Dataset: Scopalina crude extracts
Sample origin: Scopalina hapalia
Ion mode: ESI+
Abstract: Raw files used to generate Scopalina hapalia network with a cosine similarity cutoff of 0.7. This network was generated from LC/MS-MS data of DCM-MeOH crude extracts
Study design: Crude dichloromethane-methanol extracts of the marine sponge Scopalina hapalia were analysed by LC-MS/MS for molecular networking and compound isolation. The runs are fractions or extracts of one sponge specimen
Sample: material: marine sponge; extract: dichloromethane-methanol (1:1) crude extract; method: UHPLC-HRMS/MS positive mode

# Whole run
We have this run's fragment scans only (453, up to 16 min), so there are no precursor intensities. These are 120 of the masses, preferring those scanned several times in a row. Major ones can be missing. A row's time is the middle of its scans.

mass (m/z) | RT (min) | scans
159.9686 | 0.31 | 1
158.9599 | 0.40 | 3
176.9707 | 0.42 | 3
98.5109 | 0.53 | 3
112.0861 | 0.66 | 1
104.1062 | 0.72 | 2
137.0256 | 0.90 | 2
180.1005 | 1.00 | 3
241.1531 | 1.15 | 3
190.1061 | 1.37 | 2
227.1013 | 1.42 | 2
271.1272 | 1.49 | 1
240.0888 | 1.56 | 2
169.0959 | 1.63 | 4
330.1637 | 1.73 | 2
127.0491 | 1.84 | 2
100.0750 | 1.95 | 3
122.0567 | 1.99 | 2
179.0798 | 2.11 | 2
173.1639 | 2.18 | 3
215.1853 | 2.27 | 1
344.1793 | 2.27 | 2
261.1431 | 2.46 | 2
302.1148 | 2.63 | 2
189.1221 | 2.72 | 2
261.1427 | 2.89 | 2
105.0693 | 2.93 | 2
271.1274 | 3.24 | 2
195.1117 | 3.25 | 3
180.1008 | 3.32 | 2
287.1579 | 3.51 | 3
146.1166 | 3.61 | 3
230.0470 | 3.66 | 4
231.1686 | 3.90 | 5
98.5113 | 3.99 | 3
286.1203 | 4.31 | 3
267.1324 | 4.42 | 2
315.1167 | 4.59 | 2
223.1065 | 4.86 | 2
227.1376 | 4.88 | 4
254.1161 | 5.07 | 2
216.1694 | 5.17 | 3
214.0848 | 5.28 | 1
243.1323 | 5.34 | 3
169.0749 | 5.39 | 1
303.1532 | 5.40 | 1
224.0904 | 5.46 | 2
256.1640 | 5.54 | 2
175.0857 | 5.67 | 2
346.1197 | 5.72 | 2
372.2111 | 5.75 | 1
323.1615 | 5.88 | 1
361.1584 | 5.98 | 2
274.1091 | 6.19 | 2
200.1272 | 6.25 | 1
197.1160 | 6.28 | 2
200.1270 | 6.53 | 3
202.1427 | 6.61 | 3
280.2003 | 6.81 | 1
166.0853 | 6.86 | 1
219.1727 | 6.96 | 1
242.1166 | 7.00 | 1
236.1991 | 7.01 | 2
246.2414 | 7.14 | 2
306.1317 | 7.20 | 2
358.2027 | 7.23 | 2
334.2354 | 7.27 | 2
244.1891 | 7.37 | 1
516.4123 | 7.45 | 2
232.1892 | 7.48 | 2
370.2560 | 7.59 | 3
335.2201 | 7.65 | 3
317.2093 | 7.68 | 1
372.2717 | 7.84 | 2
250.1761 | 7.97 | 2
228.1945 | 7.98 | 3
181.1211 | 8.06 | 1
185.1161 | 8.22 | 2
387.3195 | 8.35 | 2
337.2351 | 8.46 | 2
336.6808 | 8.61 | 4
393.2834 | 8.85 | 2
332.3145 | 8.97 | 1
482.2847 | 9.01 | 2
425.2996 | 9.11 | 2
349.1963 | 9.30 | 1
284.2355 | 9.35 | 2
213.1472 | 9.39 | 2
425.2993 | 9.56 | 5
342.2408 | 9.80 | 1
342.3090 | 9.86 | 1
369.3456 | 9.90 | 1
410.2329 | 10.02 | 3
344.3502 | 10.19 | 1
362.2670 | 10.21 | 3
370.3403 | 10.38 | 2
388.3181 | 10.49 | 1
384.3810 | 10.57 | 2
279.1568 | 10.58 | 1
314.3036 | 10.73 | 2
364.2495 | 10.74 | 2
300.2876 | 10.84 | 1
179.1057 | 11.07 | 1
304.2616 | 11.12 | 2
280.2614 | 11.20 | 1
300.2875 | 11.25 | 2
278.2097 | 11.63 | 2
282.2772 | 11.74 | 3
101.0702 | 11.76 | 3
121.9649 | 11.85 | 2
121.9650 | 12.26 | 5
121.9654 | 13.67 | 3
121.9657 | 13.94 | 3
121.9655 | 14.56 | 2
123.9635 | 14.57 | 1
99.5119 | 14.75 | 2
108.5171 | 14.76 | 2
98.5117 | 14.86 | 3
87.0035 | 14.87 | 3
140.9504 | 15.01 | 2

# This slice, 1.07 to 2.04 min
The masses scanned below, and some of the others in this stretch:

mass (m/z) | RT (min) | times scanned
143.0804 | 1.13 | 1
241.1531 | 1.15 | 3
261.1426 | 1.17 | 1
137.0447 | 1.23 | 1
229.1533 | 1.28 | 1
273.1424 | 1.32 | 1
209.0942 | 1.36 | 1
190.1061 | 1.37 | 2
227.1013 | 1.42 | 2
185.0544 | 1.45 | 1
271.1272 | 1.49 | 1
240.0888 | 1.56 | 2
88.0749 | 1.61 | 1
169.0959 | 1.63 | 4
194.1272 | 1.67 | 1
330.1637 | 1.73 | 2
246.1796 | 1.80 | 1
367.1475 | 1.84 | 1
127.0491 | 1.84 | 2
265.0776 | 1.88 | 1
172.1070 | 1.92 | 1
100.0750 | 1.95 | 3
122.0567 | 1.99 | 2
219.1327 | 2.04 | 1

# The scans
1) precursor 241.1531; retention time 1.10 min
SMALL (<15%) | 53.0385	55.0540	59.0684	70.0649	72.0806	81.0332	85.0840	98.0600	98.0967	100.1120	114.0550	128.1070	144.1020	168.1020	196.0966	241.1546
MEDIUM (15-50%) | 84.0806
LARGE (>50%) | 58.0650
Ion formula C12H21N2O3+; adduct and structure open. Confidence 1.00. Class: Carboxylic acids and derivatives.
Peak assignments:
  58.0650: C3H8N+
  70.0649: C4H8N+
  84.0806: C5H10N+
  98.0967: C6H12N+
  196.0966: C10H14NO3+ loss of C2H7N
  241.1546: C12H21N2O3+ precursor

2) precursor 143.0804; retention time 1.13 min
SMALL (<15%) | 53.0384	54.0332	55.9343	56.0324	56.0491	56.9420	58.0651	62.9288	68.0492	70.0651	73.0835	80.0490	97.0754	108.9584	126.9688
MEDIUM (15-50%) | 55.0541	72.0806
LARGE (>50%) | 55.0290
Likely formula C6H10N2O2 ([M+H]+, ion C6H11N2O2+). Confidence 0.95. Class: Carboxylic acids and derivatives.
Ranked candidates for C6H10N2O2 [M+H]+:
  4,5,6,7-tetrahydro-1H-1,3-diazepine-2-carboxylic acid, O=C(O)C1=NCCCCN1 (0.22)
  2-(cyanoamino)-3-methylbutanoic acid, CC(C)C(NC#N)C(=O)O (0.07)
  CCCC(NC#N)C(=O)O (in silico) (0.04)
  CC1CN=C(C(=O)O)NC1 (in silico) (0.03)
  N=C(C(=O)O)N1CCCC1 (in silico) (0.03)
  not listed (0.61)
Peak assignments:
  55.0290: C2H3N2+ loss of C4H8O2
  55.0541: C4H7+ loss of C2H4N2O2
  72.0806: C4H10N+ loss of C2HNO2

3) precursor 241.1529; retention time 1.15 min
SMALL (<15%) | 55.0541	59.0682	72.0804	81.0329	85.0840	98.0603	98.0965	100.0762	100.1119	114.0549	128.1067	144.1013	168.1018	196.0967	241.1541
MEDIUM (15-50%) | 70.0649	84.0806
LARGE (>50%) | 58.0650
Ion formula C12H21N2O3+; adduct and structure open. Confidence 1.00. Class: Carboxylic acids and derivatives.
Peak assignments:
  58.0650: C3H8N+
  70.0649: C4H8N+
  72.0804: C4H10N+
  84.0806: C5H10N+
  98.0965: C6H12N+
  196.0967: C10H14NO3+ loss of C2H7N
  241.1541: C12H21N2O3+ precursor

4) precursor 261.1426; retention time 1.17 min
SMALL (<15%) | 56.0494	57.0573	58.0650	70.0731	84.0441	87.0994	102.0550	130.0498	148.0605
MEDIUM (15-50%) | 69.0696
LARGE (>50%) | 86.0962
Tentatively Leu-Glu, CC(C)CC(N)C(=O)NC(CCC(=O)O)C(=O)O or a related isomer (C11H20N2O5, [M+H]+). Confidence 0.57.
Peak assignments:
  69.0696: C5H9+
  84.0441: C4H6NO+
  86.0962: C5H12N+

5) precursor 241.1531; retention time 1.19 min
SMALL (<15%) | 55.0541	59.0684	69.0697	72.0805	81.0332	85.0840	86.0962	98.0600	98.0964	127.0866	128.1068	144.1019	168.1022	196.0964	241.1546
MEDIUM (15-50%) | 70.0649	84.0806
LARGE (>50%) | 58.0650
Ion formula C12H21N2O3+; adduct and structure open. Confidence 1.00. Class: Carboxylic acids and derivatives.
Peak assignments:
  58.0650: C3H8N+
  69.0697: C5H9+
  70.0649: C4H8N+
  72.0805: C4H10N+
  84.0806: C5H10N+
  86.0962: C5H12N+
  98.0600: C5H8NO+
  98.0964: C6H12N+
  196.0964: C10H14NO3+ loss of C2H7N
  241.1546: C12H21N2O3+ precursor

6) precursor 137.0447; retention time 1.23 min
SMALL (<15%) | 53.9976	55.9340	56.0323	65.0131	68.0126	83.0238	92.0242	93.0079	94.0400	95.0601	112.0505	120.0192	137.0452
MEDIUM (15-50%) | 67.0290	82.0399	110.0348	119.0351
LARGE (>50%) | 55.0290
Putatively Hypoxanthine (C5H4N4O, [M+H]+): O=c1[nH]cnc2[nH]cnc12. Class: Organoheterocyclic compounds > Imidazopyrimidines.
Peak assignments:
  55.0290: C2H3N2+ loss of C3H2N2O
  65.0131: C3HN2+ loss of C2H4N2O
  67.0290: C3H3N2+ loss of C2H2N2O
  82.0399: C3H4N3+ loss of C2HNO
  83.0238: C3H3N2O+ loss of C2H2N2
  92.0242: C4H2N3+ loss of CH3NO
  93.0079: C4HN2O+ loss of CH4N2
  94.0400: C4H4N3+ loss of HNCO
  110.0348: C4H4N3O+ loss of HCN
  119.0351: C5H3N4+ loss of H2O
  137.0452: C5H5N4O+ precursor

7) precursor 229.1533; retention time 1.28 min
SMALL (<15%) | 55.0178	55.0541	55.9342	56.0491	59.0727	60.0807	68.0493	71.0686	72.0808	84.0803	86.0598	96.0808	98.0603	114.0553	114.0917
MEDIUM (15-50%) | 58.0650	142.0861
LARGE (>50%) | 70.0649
Ion formula C11H21N2O3+; adduct and structure open. Confidence 0.99. Class: Carboxylic acids and derivatives.
Peak assignments:
  58.0650: C3H8N+
  60.0807: C3H10N+
  68.0493: C4H6N+
  70.0649: C4H8N+
  72.0808: C4H10N+
  86.0598: C4H8NO+
  96.0808: C6H10N+
  98.0603: C5H8NO+
  142.0861: C7H12NO2+ loss of C4H9NO

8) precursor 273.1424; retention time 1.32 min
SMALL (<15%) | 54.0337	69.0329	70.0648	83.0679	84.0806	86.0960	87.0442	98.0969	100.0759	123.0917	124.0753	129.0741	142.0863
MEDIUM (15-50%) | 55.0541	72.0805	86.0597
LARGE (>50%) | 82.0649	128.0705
Likely formula C12H20N2O5 ([M+H]+, ion C12H21N2O5+). Confidence 0.92. Class: Carboxylic acids and derivatives.
Ranked candidates for C12H20N2O5 [M+H]+:
  CC(C)C(NC(=O)C1CCCC(C(=O)O)N1)C(=O)O (in silico) (0.17)
  not listed (0.83)
Peak assignments:
  55.0541: C4H7+
  72.0805: C4H10N+
  82.0649: C5H8N+
  86.0597: C4H8NO+
  100.0759: C5H10NO+
  124.0753: C7H10NO+
  128.0705: C6H10NO2+

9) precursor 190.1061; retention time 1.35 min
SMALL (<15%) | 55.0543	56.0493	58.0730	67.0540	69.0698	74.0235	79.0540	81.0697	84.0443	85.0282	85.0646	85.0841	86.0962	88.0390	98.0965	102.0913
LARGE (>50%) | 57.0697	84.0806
Ion formula C8H16NO4+; adduct and structure open. Confidence 1.00.
Peak assignments:
  55.0543: C4H7+
  56.0493: C3H6N+
  57.0697: C4H9+
  67.0540: C5H7+
  69.0698: C5H9+
  74.0235: C2H4NO2+
  79.0540: C6H7+
  81.0697: C6H9+
  84.0806: C5H10N+
  85.0646: C5H9O+
  86.0962: C5H12N+
  88.0390: C3H6NO2+
  102.0913: C5H12NO+ loss of C3H4O3

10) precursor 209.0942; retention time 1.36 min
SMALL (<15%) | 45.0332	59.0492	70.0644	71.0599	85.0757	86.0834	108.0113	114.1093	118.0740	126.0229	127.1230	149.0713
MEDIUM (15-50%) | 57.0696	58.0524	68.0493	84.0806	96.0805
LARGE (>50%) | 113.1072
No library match. Ranked ion formulas (unconfirmed): C7H17N2O3S+, score 0.41. Low-mass fragments fit 113.1072 C6H13N2+, 85.0757 C4H9N2+, 84.0806 C5H10N+, 59.0492 C3H7O+, 57.0696 C4H9+, 45.0332 C2H5O+. Commonly read as 84.0806 (lysine or pipecolate immonium), though other structures fit.

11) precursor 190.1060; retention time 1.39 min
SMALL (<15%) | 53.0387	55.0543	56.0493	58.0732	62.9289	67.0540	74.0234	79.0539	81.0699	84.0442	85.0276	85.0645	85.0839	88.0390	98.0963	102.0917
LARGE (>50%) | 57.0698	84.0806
Ion formula C8H16NO4+; adduct and structure open. Confidence 1.00.
Peak assignments:
  55.0543: C4H7+
  56.0493: C3H6N+
  57.0698: C4H9+
  67.0540: C5H7+
  74.0234: C2H4NO2+
  79.0539: C6H7+
  81.0699: C6H9+
  84.0806: C5H10N+
  85.0645: C5H9O+
  88.0390: C3H6NO2+
  102.0917: C5H12NO+ loss of C3H4O3

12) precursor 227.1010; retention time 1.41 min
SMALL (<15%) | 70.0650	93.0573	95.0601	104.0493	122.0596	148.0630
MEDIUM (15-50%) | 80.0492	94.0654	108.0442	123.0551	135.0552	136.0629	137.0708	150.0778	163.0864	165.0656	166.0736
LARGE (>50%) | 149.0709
Likely formula C10H14N2O4 ([M+H]+, ion C10H15N2O4+). Confidence 0.83.
Peak assignments:
  70.0650: C4H8N+
  80.0492: C5H6N+
  93.0573: C6H7N+•
  94.0654: C6H8N+
  95.0601: C5H7N2+
  104.0493: C7H6N+
  108.0442: C6H6NO+
  122.0596: C7H8NO+
  123.0551: C6H7N2O+
  135.0552: C7H7N2O+ loss of C3H8O3
  136.0629: C7H8N2O+•
  137.0708: C7H9N2O+ loss of C3H6O3
  148.0630: C8H8N2O+•
  149.0709: C8H9N2O+ loss of C2H6O3
  163.0864: C9H11N2O+ loss of CH2O2 + H2O
  165.0656: C8H9N2O2+ loss of C2H6O2
  166.0736: C8H10N2O2+•

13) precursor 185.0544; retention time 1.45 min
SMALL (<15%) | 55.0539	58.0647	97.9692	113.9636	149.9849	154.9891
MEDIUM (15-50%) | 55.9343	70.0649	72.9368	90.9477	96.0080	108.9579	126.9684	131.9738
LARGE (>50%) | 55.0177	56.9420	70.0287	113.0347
Likely formula C7H8N2O4 ([M+H]+, ion C7H9N2O4+). Confidence 0.93.
Ranked candidates for C7H8N2O4 [M+H]+:
  3-(2,4-dioxopyrimidin-1-yl)propanoic acid, O=C(O)CCn1ccc(=O)[nH]c1=O (0.22)
  O=C(O)C1Cc2o[nH]c(=O)c2CN1 (0.05)
  not listed (0.73)
Peak assignments:
  55.0177: C3H3O+
  55.0539: C4H7+
  70.0287: C3H4NO+
  70.0649: C4H8N+
  96.0080: C4H2NO2+ loss of C3H7NO2
  113.0347: C4H5N2O2+ loss of C3H4O2

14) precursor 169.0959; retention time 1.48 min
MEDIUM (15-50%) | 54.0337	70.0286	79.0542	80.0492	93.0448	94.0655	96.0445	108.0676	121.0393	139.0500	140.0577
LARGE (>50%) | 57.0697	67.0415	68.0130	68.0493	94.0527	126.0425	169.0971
Ion formula C8H13N2O2+; adduct and structure open. Confidence 1.00. Class: Azoles.
Peak assignments:
  54.0337: C3H4N+
  57.0697: C4H9+
  68.0130: C3H2NO+
  68.0493: C4H6N+
  70.0286: C3H4NO+ loss of C5H9NO
  79.0542: C6H7+ loss of C2H6N2O2
  80.0492: C5H6N+ loss of C3H7NO2
  93.0448: C5H5N2+ loss of C3H8O2
  94.0527: C5H6N2+•
  94.0655: C6H8N+ loss of C2H5NO2
  96.0445: C5H6NO+ loss of C3H7NO
  108.0676: C6H8N2+•
  121.0393: C6H5N2O+
  126.0425: C5H6N2O2+•
  139.0500: C6H7N2O2+ loss of C2H6
  140.0577: C6H8N2O2+•
  169.0971: C8H13N2O2+ precursor

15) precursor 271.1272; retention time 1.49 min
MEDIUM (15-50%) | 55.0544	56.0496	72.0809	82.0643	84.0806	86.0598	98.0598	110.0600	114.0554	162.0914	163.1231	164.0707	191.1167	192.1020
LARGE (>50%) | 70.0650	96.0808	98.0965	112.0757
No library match. Ranked ion formulas (unconfirmed): C12H19N2O5+, score 0.58. The first would be C12H18N2O5 as [M+H]+. Assuming C12H19N2O5+: assigned ions: 192.1020 C11H14NO2+, 164.0707 C9H10NO2+, 163.1231 C10H15N2+, 162.0914 C10H12NO+, 114.0554 C5H8NO2+, 112.0757 C6H10NO+, 110.0600 C6H8NO+, 98.0965 C6H12N+, 98.0598 C5H8NO+, 96.0808 C6H10N+, 86.0598 C4H8NO+, 84.0806 C5H10N+, 82.0643 C5H8N+, 72.0809 C4H10N+, 70.0650 C4H8N+, 56.0496 C3H6N+, 55.0544 C4H7+.

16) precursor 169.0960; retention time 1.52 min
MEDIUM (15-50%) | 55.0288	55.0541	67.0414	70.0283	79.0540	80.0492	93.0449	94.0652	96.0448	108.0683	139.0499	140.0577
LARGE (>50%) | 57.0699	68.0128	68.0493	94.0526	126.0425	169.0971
Ion formula C8H13N2O2+; adduct and structure open. Confidence 1.00. Class: Azoles.
Peak assignments:
  55.0288: C2H3N2+
  55.0541: C4H7+
  57.0699: C4H9+
  68.0128: C3H2NO+
  68.0493: C4H6N+
  70.0283: C3H4NO+ loss of C5H9NO
  79.0540: C6H7+ loss of C2H6N2O2
  80.0492: C5H6N+ loss of C3H7NO2
  93.0449: C5H5N2+ loss of C3H8O2
  94.0526: C5H6N2+•
  94.0652: C6H8N+ loss of C2H5NO2
  96.0448: C5H6NO+ loss of C3H7NO
  108.0683: C6H8N2+•
  126.0425: C5H6N2O2+•
  139.0499: C6H7N2O2+ loss of C2H6
  140.0577: C6H8N2O2+•
  169.0971: C8H13N2O2+ precursor

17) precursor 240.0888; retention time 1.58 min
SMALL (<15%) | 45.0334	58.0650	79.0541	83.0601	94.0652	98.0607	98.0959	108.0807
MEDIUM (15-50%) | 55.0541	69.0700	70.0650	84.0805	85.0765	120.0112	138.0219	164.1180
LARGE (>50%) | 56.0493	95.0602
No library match. No confident formula. Low-mass fragments fit 164.1180 C9H14N3+, 108.0807 C7H10N+, 98.0959 C6H12N+, 98.0607 C5H8NO+, 95.0602 C5H7N2+, 94.0652 C6H8N+, 85.0765 C4H9N2+, 84.0805 C5H10N+, 83.0601 C4H7N2+, 79.0541 C6H7+, 70.0650 C4H8N+, 69.0700 C5H9+, 58.0650 C3H8N+, 56.0493 C3H6N+, 55.0541 C4H7+, 45.0334 C2H5O+. Commonly read as 84.0805 (lysine or pipecolate immonium), 70.0650 (proline immonium), though other structures fit.

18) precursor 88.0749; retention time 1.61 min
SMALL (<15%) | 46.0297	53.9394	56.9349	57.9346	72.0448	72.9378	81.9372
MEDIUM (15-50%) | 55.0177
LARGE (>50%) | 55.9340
Best ion formula, uncertain: C4H10NO+. Some main peaks are unassigned, so the spectrum may be mixed.

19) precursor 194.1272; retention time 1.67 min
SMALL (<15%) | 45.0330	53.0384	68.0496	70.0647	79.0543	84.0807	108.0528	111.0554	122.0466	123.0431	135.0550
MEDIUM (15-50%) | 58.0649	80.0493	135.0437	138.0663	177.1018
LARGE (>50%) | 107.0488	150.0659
Best ion formula, uncertain: C10H16N3O+. Confidence 0.84.
Peak assignments:
  45.0330: C2H5O+
  53.0384: C4H5+
  58.0649: C3H8N+
  68.0496: C4H6N+
  70.0647: C4H8N+
  79.0543: C6H7+
  80.0493: C5H6N+
  84.0807: C5H10N+
  107.0488: C7H7O+ loss of C3H9N3
  111.0554: C5H7N2O+ loss of C5H9N
  122.0466: C6H6N2O+•
  123.0431: C5H5N3O+•
  135.0550: C7H7N2O+ loss of C3H9N
  138.0663: C6H8N3O+ loss of C4H8
  150.0659: C7H8N3O+ loss of C3H8
  177.1018: C10H13N2O+ loss of NH3

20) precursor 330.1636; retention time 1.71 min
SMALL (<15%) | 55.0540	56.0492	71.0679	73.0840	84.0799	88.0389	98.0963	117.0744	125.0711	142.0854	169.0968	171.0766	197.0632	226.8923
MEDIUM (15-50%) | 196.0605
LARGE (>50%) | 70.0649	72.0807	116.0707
[M+H]+ of C14H23N3O6; probably Val-Asp-Pro, CC(C)C(N)C(=O)NC(CC(=O)O)C(=O)N1CCCC1C(=O)O or a near isomer. Confidence 0.76. Class: Carboxylic acids and derivatives.
Peak assignments:
  55.0540: C4H7+
  70.0649: C4H8N+
  72.0807: C4H10N+
  88.0389: C3H6NO2+
  116.0707: C5H10NO2+
  125.0711: C6H9N2O+
  171.0766: C7H11N2O3+
  196.0605: C9H10NO4+

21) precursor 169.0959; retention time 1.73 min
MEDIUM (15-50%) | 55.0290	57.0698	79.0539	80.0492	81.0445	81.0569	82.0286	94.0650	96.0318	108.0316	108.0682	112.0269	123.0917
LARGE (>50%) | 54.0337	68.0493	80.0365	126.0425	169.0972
Likely formula C8H12N2O2 ([M+H]+, ion C8H13N2O2+). Confidence 1.00. Class: Azoles.
Ranked candidates for C8H12N2O2 [M+H]+:
  2-(2-methylpropyl)-1H-imidazole-5-carboxylic acid, CC(C)Cc1ncc(C(=O)O)[nH]1 (0.11)
  2-butyl-1H-imidazole-5-carboxylic acid, CCCCc1ncc(C(=O)O)[nH]1 (0.04)
  not listed (0.85)
Peak assignments:
  54.0337: C3H4N+
  55.0290: C2H3N2+
  57.0698: C4H9+
  68.0493: C4H6N+
  79.0539: C6H7+ loss of C2H6N2O2
  80.0365: C4H4N2+•
  80.0492: C5H6N+ loss of C3H7NO2
  81.0445: C4H5N2+ loss of C4H8O2
  82.0286: C4H4NO+ loss of C4H9NO
  94.0650: C6H8N+ loss of C2H5NO2
  96.0318: C4H4N2O+•
  108.0316: C5H4N2O+•
  108.0682: C6H8N2+•
  112.0269: C4H4N2O2+•
  123.0917: C7H11N2+ loss of CH2O2
  126.0425: C5H6N2O2+•
  169.0972: C8H13N2O2+ precursor

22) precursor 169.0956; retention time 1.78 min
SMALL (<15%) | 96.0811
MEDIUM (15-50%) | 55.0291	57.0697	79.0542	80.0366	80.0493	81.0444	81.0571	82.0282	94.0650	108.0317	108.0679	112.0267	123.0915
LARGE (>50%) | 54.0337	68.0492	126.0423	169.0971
Likely formula C8H12N2O2 ([M+H]+, ion C8H13N2O2+). Confidence 1.00. Class: Azoles.
Ranked candidates for C8H12N2O2 [M+H]+:
  2-(2-methylpropyl)-1H-imidazole-5-carboxylic acid, CC(C)Cc1ncc(C(=O)O)[nH]1 (0.11)
  2-butyl-1H-imidazole-5-carboxylic acid, CCCCc1ncc(C(=O)O)[nH]1 (0.04)
  not listed (0.85)
Peak assignments:
  54.0337: C3H4N+
  55.0291: C2H3N2+
  57.0697: C4H9+
  68.0492: C4H6N+
  79.0542: C6H7+ loss of C2H6N2O2
  80.0366: C4H4N2+•
  80.0493: C5H6N+ loss of C3H7NO2
  81.0444: C4H5N2+ loss of C4H8O2
  82.0282: C4H4NO+ loss of C4H9NO
  94.0650: C6H8N+ loss of C2H5NO2
  96.0811: C6H10N+ loss of C2H3NO2
  108.0317: C5H4N2O+•
  108.0679: C6H8N2+•
  112.0267: C4H4N2O2+•
  123.0915: C7H11N2+ loss of CH2O2
  126.0423: C5H6N2O2+•
  169.0971: C8H13N2O2+ precursor

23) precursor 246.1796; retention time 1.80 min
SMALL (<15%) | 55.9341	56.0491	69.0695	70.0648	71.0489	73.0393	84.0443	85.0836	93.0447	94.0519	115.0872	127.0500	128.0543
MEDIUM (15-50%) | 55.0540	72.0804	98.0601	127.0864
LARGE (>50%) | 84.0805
Best ion formula, uncertain: C11H24N3O3+. Confidence 0.57.
Ranked candidates for C11H23N3O3 [M+H]+:
  Valyllysine, CC(C)C(N)C(=O)NC(CCCCN)C(=O)O (0.14)
  Lysylvaline, CC(C)C(NC(=O)C(N)CCCCN)C(=O)O (0.05)
  not listed (0.81)
Peak assignments:
  55.0540: C4H7+
  70.0648: C4H8N+
  72.0804: C4H10N+
  84.0805: C5H10N+
  98.0601: C5H8NO+
  127.0864: C6H11N2O+

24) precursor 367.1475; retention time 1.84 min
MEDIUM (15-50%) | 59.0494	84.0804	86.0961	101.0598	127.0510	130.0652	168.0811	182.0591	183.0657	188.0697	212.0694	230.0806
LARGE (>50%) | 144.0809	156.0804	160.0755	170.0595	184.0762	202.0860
Possibly a dimer of the ion at 184.0762. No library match. Ranked ion formulas (unconfirmed): C17H23N2O7+, score 0.47. Low-mass fragments fit 156.0804 C11H10N+, 144.0809 C10H10N+, 130.0652 C9H8N+, 86.0961 C5H12N+, 84.0804 C5H10N+, 59.0494 C3H7O+. Commonly read as 130.0652 (indole methylene), 84.0804 (lysine or pipecolate immonium), though other structures fit.

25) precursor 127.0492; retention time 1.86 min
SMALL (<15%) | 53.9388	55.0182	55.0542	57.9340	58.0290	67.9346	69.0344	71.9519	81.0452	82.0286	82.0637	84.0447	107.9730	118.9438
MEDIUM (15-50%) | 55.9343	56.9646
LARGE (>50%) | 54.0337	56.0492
Likely formula C5H6N2O2 ([M+H]+, ion C5H7N2O2+). Confidence 0.84.
Ranked candidates for C5H6N2O2 [M+H]+:
  Thymine, Cc1cnc(O)nc1O (0.29)
  4,5-dihydro-1H-1,4-diazepine-2,3-dione, O=C1NC=CCNC1=O (0.04)
  5-methylidenepiperazine-2,3-dione, C=C1CNC(=O)C(=O)N1 (0.04)
  not listed (0.63)
Peak assignments:
  54.0337: C3H4N+ loss of C2H3NO2
  55.0182: C3H3O+ loss of C2H4N2O
  55.0542: C4H7+ loss of CN2O2
  56.0492: C3H6N+ loss of C2HNO2
  58.0290: C2H4NO+ loss of C3H3NO
  69.0344: C4H5O+ loss of CH2N2O
  81.0452: C4H5N2+ loss of CH2O2
  82.0286: C4H4NO+ loss of CH3NO
  84.0447: C4H6NO+ loss of HNCO

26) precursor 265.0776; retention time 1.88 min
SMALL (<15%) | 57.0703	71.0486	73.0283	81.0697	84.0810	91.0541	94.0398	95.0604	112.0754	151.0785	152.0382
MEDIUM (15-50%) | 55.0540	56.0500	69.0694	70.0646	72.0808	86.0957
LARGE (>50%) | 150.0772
Best ion formula, uncertain: C10H14N2NaO5+. This spectrum alone may not be enough to confirm it. Confidence 0.68.
Ranked candidates for C10H14N2O5 [M+Na]+:
  Thymidine, Cc1cn(C2CC(O)C(CO)O2)c(=O)[nH]c1=O (0.14)
  not listed (0.86)
Peak assignments:
  55.0540: C4H7+
  56.0500: C3H6N+
  57.0703: C4H9+
  69.0694: C5H9+
  70.0646: C4H8N+
  71.0486: C4H7O+
  72.0808: C4H10N+
  73.0283: C3H5O2+
  81.0697: C6H9+
  84.0810: C5H10N+
  86.0957: C5H12N+
  91.0541: C7H7+
  95.0604: C5H7N2+
  112.0754: C6H10NO+

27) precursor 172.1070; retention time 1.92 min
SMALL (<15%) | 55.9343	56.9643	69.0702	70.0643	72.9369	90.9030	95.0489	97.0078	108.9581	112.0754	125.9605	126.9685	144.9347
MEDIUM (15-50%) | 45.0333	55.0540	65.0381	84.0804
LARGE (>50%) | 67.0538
Likely formula C7H13N3O2 ([M+H]+, ion C7H14N3O2+). Confidence 0.81.
Peak assignments:
  45.0333: C2H5O+
  55.0540: C4H7+
  65.0381: C5H5+
  67.0538: C5H7+
  69.0702: C5H9+
  70.0643: C4H8N+
  84.0804: C5H10N+ loss of C2H4N2O2
  95.0489: C6H7O+ loss of CH7N3O
  112.0754: C6H10NO+ loss of CH4N2O

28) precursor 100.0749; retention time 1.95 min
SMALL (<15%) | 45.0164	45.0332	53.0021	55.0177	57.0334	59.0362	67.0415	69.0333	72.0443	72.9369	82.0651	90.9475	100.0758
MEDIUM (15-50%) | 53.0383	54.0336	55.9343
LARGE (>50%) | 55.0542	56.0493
Likely formula C5H9NO ([M+H]+, ion C5H10NO+). Confidence 0.75.
Peak assignments:
  45.0332: C2H5O+ loss of C3H5N
  53.0021: C3HO+
  53.0383: C4H5+ loss of CH5NO
  54.0336: C3H4N+ loss of C2H6O
  55.0177: C3H3O+ loss of C2H7N
  55.0542: C4H7+ loss of CH3NO
  56.0493: C3H6N+ loss of C2H4O
  57.0334: C3H5O+ loss of C2H5N
  72.0443: C3H6NO+ loss of C2H4
  82.0651: C5H8N+ loss of H2O
  100.0758: C5H10NO+ precursor

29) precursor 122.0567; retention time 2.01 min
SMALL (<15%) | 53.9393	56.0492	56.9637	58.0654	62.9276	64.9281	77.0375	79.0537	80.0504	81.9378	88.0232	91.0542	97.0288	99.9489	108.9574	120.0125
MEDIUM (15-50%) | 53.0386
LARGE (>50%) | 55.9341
Appears at about the same time as scan 28, and the two masses fit one molecule, C5H9NO, as [M+H]+ there and [M+Na]+ here. The ion is then C5H9NNaO+.

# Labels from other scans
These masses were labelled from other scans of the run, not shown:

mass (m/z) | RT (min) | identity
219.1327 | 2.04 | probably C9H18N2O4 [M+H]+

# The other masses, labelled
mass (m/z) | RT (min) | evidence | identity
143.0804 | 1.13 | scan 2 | probably C6H10N2O2 [M+H]+
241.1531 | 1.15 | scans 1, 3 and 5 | C12H21N2O3+
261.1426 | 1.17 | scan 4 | tentatively Leu-Glu or an isomer, C11H20N2O5 [M+H]+
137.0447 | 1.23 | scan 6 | putatively Hypoxanthine, C5H4N4O [M+H]+
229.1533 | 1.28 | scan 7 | C11H21N2O3+
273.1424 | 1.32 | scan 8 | probably C12H20N2O5 [M+H]+
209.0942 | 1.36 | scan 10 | unlabelled
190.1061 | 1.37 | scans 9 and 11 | C8H16NO4+
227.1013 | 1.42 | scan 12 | probably C10H14N2O4 [M+H]+
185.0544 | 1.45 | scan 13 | probably C7H8N2O4 [M+H]+
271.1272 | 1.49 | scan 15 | unlabelled
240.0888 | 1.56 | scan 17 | unlabelled
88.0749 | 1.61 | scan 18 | tentatively C4H10NO+ (the spectrum may be mixed)
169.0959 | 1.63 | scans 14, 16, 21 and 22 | probably C8H12N2O2 [M+H]+
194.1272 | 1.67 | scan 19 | tentatively C10H16N3O+
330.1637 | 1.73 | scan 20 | likely Val-Asp-Pro or an isomer, C14H23N3O6 [M+H]+
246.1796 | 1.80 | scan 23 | tentatively C11H24N3O3+
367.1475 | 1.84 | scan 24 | unlabelled
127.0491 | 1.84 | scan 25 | probably C5H6N2O2 [M+H]+
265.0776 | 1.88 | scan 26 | tentatively C10H14N2NaO5+
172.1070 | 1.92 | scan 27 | probably C7H13N3O2 [M+H]+
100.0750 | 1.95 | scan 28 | probably C5H9NO [M+H]+
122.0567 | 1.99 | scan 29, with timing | probably [M+Na]+ of the molecule that gives 100.0750 (C5H9NO)

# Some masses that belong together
- At 1.95 min, 2 masses probably come from one molecule, C5H9NO: 100.0750 [M+H]+ and 122.0567 [M+Na]+.